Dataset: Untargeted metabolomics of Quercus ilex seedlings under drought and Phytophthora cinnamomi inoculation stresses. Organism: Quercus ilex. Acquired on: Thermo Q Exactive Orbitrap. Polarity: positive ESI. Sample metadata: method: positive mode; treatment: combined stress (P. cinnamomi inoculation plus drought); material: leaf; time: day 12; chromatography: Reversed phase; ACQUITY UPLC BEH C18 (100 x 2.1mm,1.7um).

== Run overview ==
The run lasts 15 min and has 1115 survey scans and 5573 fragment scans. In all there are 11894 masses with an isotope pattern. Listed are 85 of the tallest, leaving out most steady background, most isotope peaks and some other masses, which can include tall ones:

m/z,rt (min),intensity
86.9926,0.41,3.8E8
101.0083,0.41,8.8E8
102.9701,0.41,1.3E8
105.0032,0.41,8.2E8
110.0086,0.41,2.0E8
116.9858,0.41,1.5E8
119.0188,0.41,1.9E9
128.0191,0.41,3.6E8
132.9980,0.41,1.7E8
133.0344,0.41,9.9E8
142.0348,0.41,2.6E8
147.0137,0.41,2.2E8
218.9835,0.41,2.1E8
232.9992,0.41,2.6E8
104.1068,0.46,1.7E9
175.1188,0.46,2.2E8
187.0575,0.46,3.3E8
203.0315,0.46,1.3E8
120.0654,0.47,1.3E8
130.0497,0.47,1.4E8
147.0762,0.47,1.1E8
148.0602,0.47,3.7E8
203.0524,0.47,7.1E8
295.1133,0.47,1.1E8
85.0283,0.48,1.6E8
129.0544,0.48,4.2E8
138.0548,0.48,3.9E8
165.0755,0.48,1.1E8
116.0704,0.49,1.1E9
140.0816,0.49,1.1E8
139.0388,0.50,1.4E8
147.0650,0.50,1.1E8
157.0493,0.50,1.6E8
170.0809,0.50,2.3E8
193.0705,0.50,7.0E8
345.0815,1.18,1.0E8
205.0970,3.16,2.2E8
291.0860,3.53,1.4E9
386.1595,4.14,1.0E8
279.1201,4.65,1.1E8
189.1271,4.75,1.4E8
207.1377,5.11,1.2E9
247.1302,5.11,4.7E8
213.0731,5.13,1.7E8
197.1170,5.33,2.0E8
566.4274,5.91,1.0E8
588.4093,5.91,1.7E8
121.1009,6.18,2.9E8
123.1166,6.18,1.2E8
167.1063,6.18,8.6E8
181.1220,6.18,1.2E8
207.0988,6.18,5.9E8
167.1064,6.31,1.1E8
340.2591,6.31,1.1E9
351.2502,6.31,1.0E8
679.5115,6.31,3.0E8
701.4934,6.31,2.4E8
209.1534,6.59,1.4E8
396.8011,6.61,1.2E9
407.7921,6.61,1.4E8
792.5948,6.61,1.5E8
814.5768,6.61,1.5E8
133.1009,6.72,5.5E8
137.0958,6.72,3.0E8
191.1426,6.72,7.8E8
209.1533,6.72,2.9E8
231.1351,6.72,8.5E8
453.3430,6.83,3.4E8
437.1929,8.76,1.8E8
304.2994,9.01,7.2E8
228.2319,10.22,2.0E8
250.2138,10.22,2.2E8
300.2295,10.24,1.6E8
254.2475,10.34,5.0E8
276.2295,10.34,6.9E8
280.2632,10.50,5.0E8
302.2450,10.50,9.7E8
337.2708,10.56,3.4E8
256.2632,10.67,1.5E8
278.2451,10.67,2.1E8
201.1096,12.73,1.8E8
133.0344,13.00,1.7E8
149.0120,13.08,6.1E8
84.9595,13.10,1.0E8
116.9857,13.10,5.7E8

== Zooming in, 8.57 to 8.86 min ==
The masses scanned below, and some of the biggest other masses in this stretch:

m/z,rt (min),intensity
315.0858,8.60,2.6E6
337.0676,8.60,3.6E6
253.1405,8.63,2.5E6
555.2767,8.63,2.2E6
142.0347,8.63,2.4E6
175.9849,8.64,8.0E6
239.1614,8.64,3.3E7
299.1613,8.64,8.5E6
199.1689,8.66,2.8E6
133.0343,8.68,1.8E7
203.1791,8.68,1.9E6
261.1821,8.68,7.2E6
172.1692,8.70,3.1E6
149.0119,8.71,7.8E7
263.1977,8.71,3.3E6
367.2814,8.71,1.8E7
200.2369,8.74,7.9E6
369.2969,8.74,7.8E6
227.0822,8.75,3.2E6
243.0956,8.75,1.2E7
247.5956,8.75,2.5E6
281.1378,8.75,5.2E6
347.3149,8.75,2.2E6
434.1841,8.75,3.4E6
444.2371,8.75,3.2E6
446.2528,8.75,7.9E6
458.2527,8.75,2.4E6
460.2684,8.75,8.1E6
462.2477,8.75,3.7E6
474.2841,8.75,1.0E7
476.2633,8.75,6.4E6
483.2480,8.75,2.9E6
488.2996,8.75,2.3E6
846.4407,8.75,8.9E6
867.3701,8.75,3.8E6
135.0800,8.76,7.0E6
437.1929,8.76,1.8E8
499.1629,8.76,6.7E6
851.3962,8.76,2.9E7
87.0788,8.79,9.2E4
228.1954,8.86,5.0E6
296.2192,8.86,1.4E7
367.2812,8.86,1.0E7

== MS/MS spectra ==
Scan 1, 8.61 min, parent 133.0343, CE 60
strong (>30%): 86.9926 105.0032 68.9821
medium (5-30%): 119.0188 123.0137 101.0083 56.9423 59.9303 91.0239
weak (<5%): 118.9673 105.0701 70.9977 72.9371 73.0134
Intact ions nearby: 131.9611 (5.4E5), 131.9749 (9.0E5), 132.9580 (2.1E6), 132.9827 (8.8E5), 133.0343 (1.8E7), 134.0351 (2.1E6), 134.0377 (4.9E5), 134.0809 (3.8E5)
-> Likely magnesium adduct ion: MgC3H9O4+. Confidence 0.97.

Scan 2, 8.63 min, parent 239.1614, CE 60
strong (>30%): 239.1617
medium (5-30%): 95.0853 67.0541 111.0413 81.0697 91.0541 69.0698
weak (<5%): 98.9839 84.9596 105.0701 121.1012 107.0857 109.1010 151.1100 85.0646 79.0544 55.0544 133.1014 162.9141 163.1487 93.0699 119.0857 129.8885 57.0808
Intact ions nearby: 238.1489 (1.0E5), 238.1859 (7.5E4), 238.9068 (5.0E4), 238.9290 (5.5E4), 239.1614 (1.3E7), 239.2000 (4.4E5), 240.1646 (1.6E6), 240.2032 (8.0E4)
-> By mass alone: 85.0646 C5H9O+, 69.0698 C5H9+, 55.0544 C4H7+. Tentative formulas, best first: C12H24NaO3+ 0.11.

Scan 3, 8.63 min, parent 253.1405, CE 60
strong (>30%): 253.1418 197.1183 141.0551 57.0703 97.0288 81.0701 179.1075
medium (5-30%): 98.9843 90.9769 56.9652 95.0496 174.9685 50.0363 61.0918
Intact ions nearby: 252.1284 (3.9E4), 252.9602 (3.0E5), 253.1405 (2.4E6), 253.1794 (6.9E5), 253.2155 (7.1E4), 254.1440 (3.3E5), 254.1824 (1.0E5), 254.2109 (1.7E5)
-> Ion formula probably C12H22NaO4+. The call may need more than this one scan. Confidence 0.51.
Assigned peaks:
- 57.0703 = C4H9+
- 81.0701 = C6H9+
- 95.0496 = C6H7O+
- 97.0288 = C5H5O2+
- 141.0551 = C7H9O3+
- 179.1075 = C11H15O2+
- 253.1418 = precursor

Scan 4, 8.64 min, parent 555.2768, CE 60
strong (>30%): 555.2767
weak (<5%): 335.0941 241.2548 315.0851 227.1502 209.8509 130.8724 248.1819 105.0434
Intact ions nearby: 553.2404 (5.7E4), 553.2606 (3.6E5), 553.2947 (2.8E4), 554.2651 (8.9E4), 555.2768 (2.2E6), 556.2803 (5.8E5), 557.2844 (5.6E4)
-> Ion formula probably C26H44NaO11+. This scan alone may not settle the call.

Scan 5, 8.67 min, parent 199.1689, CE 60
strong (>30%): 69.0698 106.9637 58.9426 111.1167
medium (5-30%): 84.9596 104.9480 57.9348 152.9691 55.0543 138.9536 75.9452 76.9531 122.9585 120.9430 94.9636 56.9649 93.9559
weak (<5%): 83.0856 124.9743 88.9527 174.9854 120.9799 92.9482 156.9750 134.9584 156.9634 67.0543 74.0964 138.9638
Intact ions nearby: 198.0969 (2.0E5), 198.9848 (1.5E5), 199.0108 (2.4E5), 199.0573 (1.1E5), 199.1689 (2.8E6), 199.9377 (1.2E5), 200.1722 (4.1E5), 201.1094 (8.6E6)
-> The ion is C12H23O2+. Much of the strong signal is not assigned to this ion.

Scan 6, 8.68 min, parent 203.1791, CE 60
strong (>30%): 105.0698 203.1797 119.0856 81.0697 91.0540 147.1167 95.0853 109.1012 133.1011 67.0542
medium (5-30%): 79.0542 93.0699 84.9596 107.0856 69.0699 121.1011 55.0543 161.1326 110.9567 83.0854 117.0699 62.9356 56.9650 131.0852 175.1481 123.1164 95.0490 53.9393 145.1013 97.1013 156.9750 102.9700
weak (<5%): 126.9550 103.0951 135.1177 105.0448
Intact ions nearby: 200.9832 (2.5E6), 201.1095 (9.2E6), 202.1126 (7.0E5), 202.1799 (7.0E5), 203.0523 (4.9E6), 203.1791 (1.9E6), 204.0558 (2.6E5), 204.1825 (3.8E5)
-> The ion is C15H23+. Confidence 1.00.
Assigned peaks:
- 55.0543 = C4H7+
- 67.0542 = C5H7+
- 69.0699 = C5H9+
- 79.0542 = C6H7+
- 81.0697 = C6H9+
- 83.0854 = C6H11+
- 91.0540 = C7H7+
- 93.0699 = C7H9+
- 95.0853 = C7H11+
- 97.1013 = C7H13+
- 105.0698 = C8H9+
- 107.0856 = C8H11+
- 109.1012 = C8H13+
- 117.0699 = C9H9+
- 119.0856 = C9H11+
- 121.1011 = C9H13+
- 123.1164 = C9H15+
- 131.0852 = C10H11+
- 133.1011 = C10H13+
- 135.1177 = C10H15+
- 145.1013 = C11H13+
- 147.1167 = C11H15+
- 161.1326 = C12H17+
- 175.1481 = C13H19+
- 203.1797 = precursor

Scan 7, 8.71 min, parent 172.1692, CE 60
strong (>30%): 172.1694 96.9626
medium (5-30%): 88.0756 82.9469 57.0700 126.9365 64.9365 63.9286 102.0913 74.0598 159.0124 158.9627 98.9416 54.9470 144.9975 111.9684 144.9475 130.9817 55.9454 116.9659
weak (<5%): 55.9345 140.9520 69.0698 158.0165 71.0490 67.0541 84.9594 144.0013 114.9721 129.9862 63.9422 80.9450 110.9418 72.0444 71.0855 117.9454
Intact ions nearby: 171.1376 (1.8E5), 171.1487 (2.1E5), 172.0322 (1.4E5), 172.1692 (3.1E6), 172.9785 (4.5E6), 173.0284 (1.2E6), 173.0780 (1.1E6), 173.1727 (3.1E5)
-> The ion is C10H22NO+.

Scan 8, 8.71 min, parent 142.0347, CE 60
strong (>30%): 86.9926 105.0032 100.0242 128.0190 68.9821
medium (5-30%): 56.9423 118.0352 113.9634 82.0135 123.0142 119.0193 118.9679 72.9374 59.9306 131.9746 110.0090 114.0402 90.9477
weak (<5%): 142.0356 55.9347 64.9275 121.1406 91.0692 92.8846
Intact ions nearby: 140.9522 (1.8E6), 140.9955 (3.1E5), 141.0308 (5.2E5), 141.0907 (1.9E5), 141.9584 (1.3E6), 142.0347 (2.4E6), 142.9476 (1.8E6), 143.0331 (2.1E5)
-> Losses from the precursor: C2H2O to 100.0242, C2H4O2 to 82.0135.

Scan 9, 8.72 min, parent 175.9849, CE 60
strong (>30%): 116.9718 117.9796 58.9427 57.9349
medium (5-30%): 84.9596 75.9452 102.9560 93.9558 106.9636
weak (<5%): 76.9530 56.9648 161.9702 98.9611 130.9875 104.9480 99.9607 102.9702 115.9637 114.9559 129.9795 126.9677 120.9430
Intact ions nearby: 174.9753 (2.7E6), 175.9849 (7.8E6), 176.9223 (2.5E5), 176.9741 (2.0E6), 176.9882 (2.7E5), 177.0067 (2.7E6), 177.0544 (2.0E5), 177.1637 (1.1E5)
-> Reads as inorganic or metal-containing ion. Confidence 0.80.

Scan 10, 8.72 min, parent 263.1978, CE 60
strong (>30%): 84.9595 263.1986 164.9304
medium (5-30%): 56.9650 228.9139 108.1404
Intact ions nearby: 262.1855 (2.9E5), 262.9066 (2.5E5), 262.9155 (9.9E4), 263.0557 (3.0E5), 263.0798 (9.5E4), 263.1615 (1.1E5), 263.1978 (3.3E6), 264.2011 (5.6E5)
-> Reads as inorganic or metal-containing ion. This scan alone may not settle the call. Confidence 0.78.

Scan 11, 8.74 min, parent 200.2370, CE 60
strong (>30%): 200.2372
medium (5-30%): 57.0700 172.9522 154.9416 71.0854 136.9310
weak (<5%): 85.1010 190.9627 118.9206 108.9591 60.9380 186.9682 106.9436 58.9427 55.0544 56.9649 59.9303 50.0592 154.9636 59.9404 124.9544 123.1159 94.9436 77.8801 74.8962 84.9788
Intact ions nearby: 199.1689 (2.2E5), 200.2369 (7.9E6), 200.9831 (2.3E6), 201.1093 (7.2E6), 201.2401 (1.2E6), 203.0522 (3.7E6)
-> The ion is C13H30N+.

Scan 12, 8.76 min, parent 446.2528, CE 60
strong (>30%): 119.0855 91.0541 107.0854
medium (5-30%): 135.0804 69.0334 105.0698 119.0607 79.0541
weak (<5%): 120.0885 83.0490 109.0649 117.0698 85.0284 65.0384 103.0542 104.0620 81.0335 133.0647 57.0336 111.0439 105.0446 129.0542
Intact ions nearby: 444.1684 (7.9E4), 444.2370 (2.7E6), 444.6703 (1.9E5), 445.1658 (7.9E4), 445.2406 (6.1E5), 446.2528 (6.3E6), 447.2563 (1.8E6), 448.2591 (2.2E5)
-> C25H36NO6+; most likely C25H32O6 as [M+NH4]+. No structure assigned. Confidence 0.85.
Assigned peaks:
- 69.0334 = C4H5O+
- 79.0541 = C6H7+
- 83.0490 = C5H7O+
- 85.0284 = C4H5O2+
- 91.0541 = C7H7+
- 105.0698 = C8H9+
- 107.0854 = C8H11+
- 109.0649 = C7H9O+
- 117.0698 = C9H9+
- 119.0855 = C9H11+
- 135.0804 = C9H11O+
Candidates for C25H32O6 [M+NH4]+, with the chance of each:
- Cc1ccc(C2OC(C(O)CO)C3OC(c4ccc(C)c(C)c4)OC(C)C3O2)cc1C, p=0.13
- Cc1ccc(C2OC3COC(c4ccc(C(C)C)cc4)OC3C(C(O)CO)O2)cc1C, p=0.09
- Cc1ccc(C2OCC3OC(c4ccc(C(C)C)cc4)OC(C(O)CO)C3O2)cc1C, p=0.05
- something else, p=0.73

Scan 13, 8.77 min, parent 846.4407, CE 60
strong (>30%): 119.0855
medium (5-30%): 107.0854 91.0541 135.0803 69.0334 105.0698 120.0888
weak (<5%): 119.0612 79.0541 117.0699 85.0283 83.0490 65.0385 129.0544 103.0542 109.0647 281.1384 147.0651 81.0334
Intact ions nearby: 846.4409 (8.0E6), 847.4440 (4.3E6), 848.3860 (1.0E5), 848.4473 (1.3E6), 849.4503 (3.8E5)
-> By mass alone: 135.0803 C9H11O+, 119.0855 C9H11+, 107.0854 C8H11+, 105.0698 C8H9+, 91.0541 C7H7+, 69.0334 C4H5O+. Often a marker: 91.0541 (benzyl or tropylium); isomers are possible.

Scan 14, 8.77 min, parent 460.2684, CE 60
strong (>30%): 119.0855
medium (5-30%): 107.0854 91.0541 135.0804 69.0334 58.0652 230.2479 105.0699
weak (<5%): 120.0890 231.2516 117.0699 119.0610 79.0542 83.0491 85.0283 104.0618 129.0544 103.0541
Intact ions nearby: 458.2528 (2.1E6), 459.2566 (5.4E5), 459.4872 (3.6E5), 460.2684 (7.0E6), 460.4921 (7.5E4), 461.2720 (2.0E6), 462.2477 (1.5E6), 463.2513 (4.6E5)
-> Tentative formulas, best first: C26H38NO6+ 0.79. Under C26H38NO6+: assigned ions: 230.2479 C14H32NO+, 135.0804 C9H11O+, 119.0855 C9H11+, 107.0854 C8H11+, 105.0699 C8H9+, 91.0541 C7H7+, 69.0334 C4H5O+, 58.0652 C3H8N+. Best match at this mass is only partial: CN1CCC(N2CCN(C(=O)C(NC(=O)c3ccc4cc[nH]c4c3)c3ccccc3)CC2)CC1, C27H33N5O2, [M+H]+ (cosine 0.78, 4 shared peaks).

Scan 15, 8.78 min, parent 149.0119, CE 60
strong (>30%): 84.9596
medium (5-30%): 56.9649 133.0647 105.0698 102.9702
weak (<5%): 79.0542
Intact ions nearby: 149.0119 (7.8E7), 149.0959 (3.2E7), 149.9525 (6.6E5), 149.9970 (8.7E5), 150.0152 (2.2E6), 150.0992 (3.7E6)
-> Likely calcium adduct ion: CaC3H9O4+. Confidence 0.96.

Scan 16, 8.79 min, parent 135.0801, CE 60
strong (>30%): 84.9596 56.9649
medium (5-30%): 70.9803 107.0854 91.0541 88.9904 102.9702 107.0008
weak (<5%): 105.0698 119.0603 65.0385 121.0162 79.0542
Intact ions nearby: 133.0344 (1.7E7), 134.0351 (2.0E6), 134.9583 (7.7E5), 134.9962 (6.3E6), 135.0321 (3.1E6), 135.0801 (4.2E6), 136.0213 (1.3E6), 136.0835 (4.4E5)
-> The ion is C9H11O+. This scan alone may not settle the call. Much of the strong signal is not assigned to this ion. The spectrum may be mixed.

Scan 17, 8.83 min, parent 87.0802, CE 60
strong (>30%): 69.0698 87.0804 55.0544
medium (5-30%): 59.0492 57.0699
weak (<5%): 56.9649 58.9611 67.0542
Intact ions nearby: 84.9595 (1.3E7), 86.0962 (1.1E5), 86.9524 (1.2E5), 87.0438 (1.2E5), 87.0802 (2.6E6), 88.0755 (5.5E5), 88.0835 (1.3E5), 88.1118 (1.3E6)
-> C5H11O+; most likely C5H10O as [M+H]+. No structure assigned. Confidence 0.91. Class: Organooxygen compounds.
Assigned peaks:
- 55.0544 = C4H7+
- 57.0699 = C4H9+
- 59.0492 = C3H7O+
- 69.0698 = C5H9+
- 87.0804 = precursor
Candidates for C5H10O [M+H]+, with the chance of each:
- Pentanal, CCCCC=O, p=0.06
- 2-Pentanone, CCCC(C)=O, p=0.05
- Isovaleraldehyde, CC(C)CC=O, p=0.05
- something else, p=0.84

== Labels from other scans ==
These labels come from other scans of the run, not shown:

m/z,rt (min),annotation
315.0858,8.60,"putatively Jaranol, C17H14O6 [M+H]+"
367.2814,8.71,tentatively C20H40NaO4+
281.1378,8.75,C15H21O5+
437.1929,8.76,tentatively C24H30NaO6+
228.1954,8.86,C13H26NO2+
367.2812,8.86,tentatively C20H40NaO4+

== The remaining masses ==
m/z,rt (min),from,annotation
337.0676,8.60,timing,probably [M+Na]+ of the molecule that gives 315.0858 (putatively Jaranol)
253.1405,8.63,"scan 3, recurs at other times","tentatively C12H22NaO4+ (perhaps background, or a peak's tail)"
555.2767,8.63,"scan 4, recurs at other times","tentatively C26H44NaO11+ (perhaps background, or a peak's tail)"
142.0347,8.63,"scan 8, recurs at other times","unassigned (perhaps background, or a peak's tail)"
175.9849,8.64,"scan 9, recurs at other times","probably an inorganic or metal-containing ion (perhaps background, or a peak's tail)"
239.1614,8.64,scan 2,unassigned
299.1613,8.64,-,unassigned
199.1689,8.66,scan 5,probably C12H23O2+ (the spectrum may be mixed)
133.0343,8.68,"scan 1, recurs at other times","probably a magnesium adduct ion (perhaps background, or a peak's tail)"
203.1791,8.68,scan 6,C15H23+
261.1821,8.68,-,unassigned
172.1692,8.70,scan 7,probably C10H22NO+
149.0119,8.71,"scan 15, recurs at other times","probably a calcium adduct ion (perhaps background, or a peak's tail)"
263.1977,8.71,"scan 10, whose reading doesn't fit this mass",unassigned
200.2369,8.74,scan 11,probably C13H30N+
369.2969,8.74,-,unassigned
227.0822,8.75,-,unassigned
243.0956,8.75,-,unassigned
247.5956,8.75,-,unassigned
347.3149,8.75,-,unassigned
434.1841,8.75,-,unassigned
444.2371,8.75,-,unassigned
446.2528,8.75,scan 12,probably C25H32O6 [M+NH4]+
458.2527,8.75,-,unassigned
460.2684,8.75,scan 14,unassigned
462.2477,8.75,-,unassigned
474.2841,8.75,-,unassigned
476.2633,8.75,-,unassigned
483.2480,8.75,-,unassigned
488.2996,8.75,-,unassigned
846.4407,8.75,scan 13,unassigned
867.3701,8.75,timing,probably [2M+K]+ of the molecule that gives 437.1929 (tentatively C24H30O6)
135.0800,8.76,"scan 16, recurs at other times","probably C9H11O+ (the spectrum may be mixed) (perhaps background, or a peak's tail)"
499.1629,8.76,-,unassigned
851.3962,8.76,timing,probably [2M+Na]+ of the molecule that gives 437.1929 (tentatively C24H30O6)
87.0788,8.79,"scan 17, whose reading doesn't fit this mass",unassigned
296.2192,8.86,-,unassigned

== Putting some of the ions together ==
- At 8.60 min, 2 masses probably come from one molecule, putatively Jaranol (C17H14O6): 315.0858 [M+H]+ and 337.0676 [M+Na]+.
- At 8.76 min, 3 masses probably come from one molecule, C24H30O6: 437.1929 [M+Na]+, 851.3962 [2M+Na]+ and 867.3701 [2M+K]+.